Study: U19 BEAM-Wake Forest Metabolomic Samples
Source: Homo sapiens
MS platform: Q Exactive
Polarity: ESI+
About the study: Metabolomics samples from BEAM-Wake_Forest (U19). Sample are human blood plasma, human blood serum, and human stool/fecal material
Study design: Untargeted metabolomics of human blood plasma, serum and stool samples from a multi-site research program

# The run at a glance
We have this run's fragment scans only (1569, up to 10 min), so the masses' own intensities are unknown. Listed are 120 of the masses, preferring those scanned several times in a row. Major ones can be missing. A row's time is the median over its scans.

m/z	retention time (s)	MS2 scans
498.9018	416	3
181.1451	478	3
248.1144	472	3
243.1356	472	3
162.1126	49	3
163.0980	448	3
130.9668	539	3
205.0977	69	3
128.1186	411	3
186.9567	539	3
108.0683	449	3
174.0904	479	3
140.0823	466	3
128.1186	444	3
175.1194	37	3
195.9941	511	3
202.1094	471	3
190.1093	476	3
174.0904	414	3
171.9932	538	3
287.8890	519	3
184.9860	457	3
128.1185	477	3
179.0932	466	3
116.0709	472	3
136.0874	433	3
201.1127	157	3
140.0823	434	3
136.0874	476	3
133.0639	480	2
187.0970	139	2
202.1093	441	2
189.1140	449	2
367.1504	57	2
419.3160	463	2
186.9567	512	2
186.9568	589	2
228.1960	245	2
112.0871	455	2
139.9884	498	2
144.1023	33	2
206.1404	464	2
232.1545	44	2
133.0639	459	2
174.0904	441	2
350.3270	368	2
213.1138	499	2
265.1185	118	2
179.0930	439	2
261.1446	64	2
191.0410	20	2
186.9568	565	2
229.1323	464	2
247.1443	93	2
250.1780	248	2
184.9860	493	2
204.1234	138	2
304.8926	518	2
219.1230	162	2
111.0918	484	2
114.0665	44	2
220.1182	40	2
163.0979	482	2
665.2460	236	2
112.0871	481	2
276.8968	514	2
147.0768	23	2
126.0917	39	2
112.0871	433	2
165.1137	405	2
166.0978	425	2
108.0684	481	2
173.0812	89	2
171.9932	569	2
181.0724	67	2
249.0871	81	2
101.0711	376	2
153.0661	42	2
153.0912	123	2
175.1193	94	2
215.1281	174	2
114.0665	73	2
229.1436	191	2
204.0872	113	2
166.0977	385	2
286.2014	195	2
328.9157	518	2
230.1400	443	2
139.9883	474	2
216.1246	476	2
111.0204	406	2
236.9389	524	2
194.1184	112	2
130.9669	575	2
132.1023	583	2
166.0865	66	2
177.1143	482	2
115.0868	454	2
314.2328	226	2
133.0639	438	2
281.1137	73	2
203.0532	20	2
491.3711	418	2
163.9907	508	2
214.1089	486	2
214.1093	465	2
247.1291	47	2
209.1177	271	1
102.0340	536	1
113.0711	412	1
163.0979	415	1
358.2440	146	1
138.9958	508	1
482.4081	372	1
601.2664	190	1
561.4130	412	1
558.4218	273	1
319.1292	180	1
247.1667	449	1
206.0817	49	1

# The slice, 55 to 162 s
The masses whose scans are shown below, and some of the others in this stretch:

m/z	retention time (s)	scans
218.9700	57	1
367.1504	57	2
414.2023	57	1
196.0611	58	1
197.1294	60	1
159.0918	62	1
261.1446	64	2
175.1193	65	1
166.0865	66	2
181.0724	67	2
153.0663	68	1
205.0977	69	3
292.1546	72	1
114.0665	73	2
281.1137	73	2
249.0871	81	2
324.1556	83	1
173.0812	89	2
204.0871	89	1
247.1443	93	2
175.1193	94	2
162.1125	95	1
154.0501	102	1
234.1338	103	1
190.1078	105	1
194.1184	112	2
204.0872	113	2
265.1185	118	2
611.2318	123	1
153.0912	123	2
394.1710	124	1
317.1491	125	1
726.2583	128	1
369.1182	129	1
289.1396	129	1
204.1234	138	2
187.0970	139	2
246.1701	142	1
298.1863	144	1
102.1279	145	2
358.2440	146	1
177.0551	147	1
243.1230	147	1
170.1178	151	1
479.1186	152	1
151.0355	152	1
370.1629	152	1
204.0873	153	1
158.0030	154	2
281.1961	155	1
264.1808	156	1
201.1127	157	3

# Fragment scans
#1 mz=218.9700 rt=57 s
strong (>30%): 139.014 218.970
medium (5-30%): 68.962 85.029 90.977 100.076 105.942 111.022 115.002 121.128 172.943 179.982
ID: Losses from the precursor: SO3 to 139.014. Formula: undetermined. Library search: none.

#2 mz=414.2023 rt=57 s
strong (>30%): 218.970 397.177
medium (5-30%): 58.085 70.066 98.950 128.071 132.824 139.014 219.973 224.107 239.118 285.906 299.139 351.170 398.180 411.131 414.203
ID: Losses from the precursor: NH3 to 397.177. Small ions: 128.071 C6H10NO2+, 70.066 C4H8N+. Formula: undetermined. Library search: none.

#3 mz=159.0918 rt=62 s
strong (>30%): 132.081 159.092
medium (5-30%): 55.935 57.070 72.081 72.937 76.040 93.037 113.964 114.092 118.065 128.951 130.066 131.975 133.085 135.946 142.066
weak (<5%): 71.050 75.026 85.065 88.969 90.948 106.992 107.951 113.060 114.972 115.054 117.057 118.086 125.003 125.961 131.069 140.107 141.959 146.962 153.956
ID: Assigned product ions: 132.081 C9H10N+, 118.065 C8H8N+. Ion formula C10H11N2+; adduct and structure open. Estimated probability 0.96.

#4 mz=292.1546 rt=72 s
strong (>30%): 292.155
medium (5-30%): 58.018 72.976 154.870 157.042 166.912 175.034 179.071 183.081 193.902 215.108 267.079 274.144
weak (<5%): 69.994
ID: Assigned ions: 274.144 C16H20NO3+, 215.108 C14H15O2+, 183.081 C13H11O+, 179.071 C10H11O3+. Ion formula C16H22NO4+; adduct and structure open. Estimated probability 0.94.

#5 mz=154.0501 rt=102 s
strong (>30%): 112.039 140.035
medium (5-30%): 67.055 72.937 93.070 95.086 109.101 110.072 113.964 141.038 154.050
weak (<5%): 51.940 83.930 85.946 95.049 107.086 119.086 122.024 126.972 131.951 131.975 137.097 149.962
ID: Peaks explained: 140.035 C6H6NO3+, 112.039 C5H6NO2+, 67.055 C5H7+. Likely formula C7H7NO3 ([M+H]+, ion C7H8NO3+). Estimated probability 0.95.

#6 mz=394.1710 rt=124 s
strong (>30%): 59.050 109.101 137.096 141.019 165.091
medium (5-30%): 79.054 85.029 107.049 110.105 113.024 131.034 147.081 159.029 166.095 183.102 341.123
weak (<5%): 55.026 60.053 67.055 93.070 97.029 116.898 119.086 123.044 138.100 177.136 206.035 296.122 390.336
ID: Assigned ions: 165.091 C10H13O2+, 59.050 C3H7O+. Likely formula C16H24O10 ([M+NH4]+, ion C16H28NO10+). Estimated probability 0.99.

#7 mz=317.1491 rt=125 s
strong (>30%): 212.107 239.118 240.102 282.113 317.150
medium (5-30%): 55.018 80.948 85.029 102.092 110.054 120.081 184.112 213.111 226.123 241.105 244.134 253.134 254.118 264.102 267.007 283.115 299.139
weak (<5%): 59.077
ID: Losses from the precursor: H2O to 299.139, H2O + NH3 to 282.113. Peaks explained: 282.113 C17H16NO3+, 240.102 C15H14NO2+, 239.118 C15H15N2O+, 212.107 C14H14NO+. Ion formula probably C17H21N2O4+. Estimated probability 0.66.

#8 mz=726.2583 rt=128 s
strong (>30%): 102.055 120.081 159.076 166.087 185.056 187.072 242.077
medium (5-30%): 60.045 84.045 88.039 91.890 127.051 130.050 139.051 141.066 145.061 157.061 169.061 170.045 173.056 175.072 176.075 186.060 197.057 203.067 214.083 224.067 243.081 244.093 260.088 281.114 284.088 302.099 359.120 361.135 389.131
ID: Assigned ions: 242.077 C9H12N3O5+, 187.072 C7H11N2O4+, 185.056 C7H9N2O4+, 166.087 C9H12NO2+, 120.081 C8H10N+, 102.055 C4H8NO2+. Likely formula C29H39N7O15 ([M+H]+, ion C29H40N7O15+). Estimated probability 0.95.

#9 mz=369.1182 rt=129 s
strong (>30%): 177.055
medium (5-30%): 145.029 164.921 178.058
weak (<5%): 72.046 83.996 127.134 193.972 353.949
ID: Assigned ions: 177.055 C10H9O3+, 145.029 C9H5O2+. [M+H]+ of C17H20O9; probably 4-Feruloylquinic acid, COc1cc(C=CC(=O)OC2C(O)CC(O)(C(=O)O)CC2O)ccc1O or a near isomer. Estimated probability 0.74.

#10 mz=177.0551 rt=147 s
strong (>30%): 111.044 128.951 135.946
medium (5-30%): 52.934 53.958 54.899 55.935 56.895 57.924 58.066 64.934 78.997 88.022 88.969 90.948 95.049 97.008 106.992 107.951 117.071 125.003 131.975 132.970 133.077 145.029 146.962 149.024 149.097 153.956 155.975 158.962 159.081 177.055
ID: Losses from the precursor: C2H4 to 149.024, CH4O to 145.029. Ion formula C10H9O3+; adduct and structure open. A better scan would help confirm this. Some main peaks are unassigned, so the spectrum may be mixed.

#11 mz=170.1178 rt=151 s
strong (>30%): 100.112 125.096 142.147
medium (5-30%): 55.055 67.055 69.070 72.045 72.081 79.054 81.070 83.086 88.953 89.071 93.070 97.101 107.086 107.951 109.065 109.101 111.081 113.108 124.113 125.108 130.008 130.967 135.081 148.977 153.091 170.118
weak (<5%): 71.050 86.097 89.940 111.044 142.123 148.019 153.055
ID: Losses from the precursor: CH3NO to 125.096, CH2O2 to 124.113. Fragment formulas: 125.096 C8H13O+, 111.081 C7H11O+, 107.086 C8H11+, 100.112 C6H14N+, 97.101 C7H13+, 83.086 C6H11+. Likely formula C9H15NO2 ([M+H]+, ion C9H16NO2+). Estimated probability 0.81.

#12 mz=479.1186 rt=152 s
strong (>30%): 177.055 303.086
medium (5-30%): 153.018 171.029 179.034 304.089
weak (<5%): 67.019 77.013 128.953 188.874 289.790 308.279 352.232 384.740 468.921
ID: Fragments: 303.086 C16H15O6+, 179.034 C9H7O4+, 177.055 C10H9O3+, 171.029 C7H7O5+, 153.018 C7H5O4+. Ion formula C22H23O12+; adduct and structure open. Estimated probability 1.00. Likely class: Flavonoids.

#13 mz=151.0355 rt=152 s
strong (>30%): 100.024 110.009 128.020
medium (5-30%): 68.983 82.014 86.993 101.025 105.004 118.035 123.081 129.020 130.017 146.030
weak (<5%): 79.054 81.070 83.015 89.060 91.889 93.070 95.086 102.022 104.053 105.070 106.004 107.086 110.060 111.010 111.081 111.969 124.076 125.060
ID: Probably not a sample metabolite as such: magnesium adduct ion, MgC5H7N2O2+. Estimated probability 0.79.

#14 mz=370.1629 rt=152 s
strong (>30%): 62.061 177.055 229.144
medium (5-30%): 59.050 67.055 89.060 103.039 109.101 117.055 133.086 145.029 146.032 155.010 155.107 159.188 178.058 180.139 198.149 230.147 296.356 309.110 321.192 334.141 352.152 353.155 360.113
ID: Losses from the precursor: H2O to 352.152, 2 H2O to 334.141, C2H8NO4P to 229.144. Assigned product ions: 229.144 C12H21O4+, 177.055 C10H9O3+. Likely formula C14H28NO8P ([M+H]+, ion C14H29NO8P+). Estimated probability 0.93. Likely class: Glycerophospholipids.

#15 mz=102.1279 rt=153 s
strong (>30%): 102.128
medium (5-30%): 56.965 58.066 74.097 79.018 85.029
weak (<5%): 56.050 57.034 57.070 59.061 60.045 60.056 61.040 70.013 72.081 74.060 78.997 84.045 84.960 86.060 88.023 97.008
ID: Losses from the precursor: C2H4 to 74.097, C2H7N to 57.070. Peaks explained: 74.097 C4H12N+, 58.066 C3H8N+, 57.070 C4H9+. Likely formula C6H15N ([M+H]+, ion C6H16N+).

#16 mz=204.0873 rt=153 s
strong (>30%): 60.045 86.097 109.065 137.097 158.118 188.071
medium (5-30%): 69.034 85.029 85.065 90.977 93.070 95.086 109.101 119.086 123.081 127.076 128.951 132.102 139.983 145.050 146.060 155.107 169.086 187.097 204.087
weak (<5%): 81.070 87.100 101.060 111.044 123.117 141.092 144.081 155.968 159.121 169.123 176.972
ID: Small ions: 137.097 C9H13O+, 132.102 C6H14NO2+, 86.097 C5H12N+, 85.029 C4H5O2+, 60.045 C2H6NO+. Commonly read as 86.097 (leucine or isoleucine immonium), though other structures fit. Formula: undetermined. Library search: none.

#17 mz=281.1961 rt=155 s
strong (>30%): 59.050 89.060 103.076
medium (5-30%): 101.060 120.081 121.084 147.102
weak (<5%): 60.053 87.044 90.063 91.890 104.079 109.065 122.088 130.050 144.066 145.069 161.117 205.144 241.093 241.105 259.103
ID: Ranked ion formulas (unconfirmed): C13H29O6+ 0.62. Top candidate: [M+H]+ of C13H28O6. If C13H29O6+: fragment formulas: 103.076 C5H11O2+, 89.060 C4H9O2+, 59.050 C3H7O+. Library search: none.

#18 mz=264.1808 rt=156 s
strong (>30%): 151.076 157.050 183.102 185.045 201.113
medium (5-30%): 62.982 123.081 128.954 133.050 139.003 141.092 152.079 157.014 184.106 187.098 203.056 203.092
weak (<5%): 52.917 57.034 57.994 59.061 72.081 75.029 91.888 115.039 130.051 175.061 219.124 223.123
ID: Ion formula probably C12H26NO5+. A better scan would help confirm this. Estimated probability 0.78.

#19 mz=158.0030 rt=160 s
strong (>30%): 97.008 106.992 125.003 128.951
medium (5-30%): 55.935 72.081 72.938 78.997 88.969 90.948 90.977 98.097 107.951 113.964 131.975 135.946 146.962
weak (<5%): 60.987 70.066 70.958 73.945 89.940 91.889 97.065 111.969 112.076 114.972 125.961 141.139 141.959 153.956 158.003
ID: Formula: undetermined. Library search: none.

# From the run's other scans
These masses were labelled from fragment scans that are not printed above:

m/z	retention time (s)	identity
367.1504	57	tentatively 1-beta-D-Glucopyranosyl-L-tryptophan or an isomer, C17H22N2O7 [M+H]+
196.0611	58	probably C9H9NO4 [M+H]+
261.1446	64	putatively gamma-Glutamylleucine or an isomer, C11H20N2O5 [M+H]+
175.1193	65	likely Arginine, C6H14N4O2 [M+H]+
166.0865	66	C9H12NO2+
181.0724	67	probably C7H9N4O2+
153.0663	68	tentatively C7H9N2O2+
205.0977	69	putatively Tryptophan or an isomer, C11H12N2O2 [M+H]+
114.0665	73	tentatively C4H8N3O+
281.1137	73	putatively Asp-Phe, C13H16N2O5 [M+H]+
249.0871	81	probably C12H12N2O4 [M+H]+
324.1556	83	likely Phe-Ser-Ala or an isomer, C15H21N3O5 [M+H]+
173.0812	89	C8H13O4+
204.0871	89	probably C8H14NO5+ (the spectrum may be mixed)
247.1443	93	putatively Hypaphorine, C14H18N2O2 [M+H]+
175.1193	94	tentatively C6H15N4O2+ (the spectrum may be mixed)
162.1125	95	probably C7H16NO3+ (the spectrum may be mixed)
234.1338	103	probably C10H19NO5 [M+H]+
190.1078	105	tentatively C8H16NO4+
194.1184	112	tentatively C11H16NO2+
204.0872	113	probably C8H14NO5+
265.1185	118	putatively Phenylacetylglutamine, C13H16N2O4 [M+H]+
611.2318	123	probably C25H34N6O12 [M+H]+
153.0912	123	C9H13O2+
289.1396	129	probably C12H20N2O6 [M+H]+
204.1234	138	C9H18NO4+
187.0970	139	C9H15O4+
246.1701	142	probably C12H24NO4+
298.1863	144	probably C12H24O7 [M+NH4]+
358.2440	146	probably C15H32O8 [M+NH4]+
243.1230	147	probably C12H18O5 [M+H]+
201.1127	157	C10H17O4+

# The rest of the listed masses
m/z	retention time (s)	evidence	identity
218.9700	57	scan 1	unlabelled
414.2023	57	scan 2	unlabelled
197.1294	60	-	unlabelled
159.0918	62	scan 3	C10H11N2+
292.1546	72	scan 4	C16H22NO4+
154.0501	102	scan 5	probably C7H7NO3 [M+H]+
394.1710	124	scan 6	probably C16H24O10 [M+NH4]+
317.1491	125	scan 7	tentatively C17H21N2O4+
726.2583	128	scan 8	probably C29H39N7O15 [M+H]+
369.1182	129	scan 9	likely 4-Feruloylquinic acid or an isomer, C17H20O9 [M+H]+
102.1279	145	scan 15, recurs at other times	probably C6H15N [M+H]+ (perhaps background, or a peak's tail)
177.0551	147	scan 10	probably C10H9O3+ (the spectrum may be mixed)
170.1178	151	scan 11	probably C9H15NO2 [M+H]+
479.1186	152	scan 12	C22H23O12+
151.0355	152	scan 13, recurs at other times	probably a magnesium adduct ion (perhaps background, or a peak's tail)
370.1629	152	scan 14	probably C14H28NO8P [M+H]+
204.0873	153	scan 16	unlabelled
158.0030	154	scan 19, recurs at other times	unlabelled (perhaps background, or a peak's tail)
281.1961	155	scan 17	unlabelled
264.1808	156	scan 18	tentatively C12H26NO5+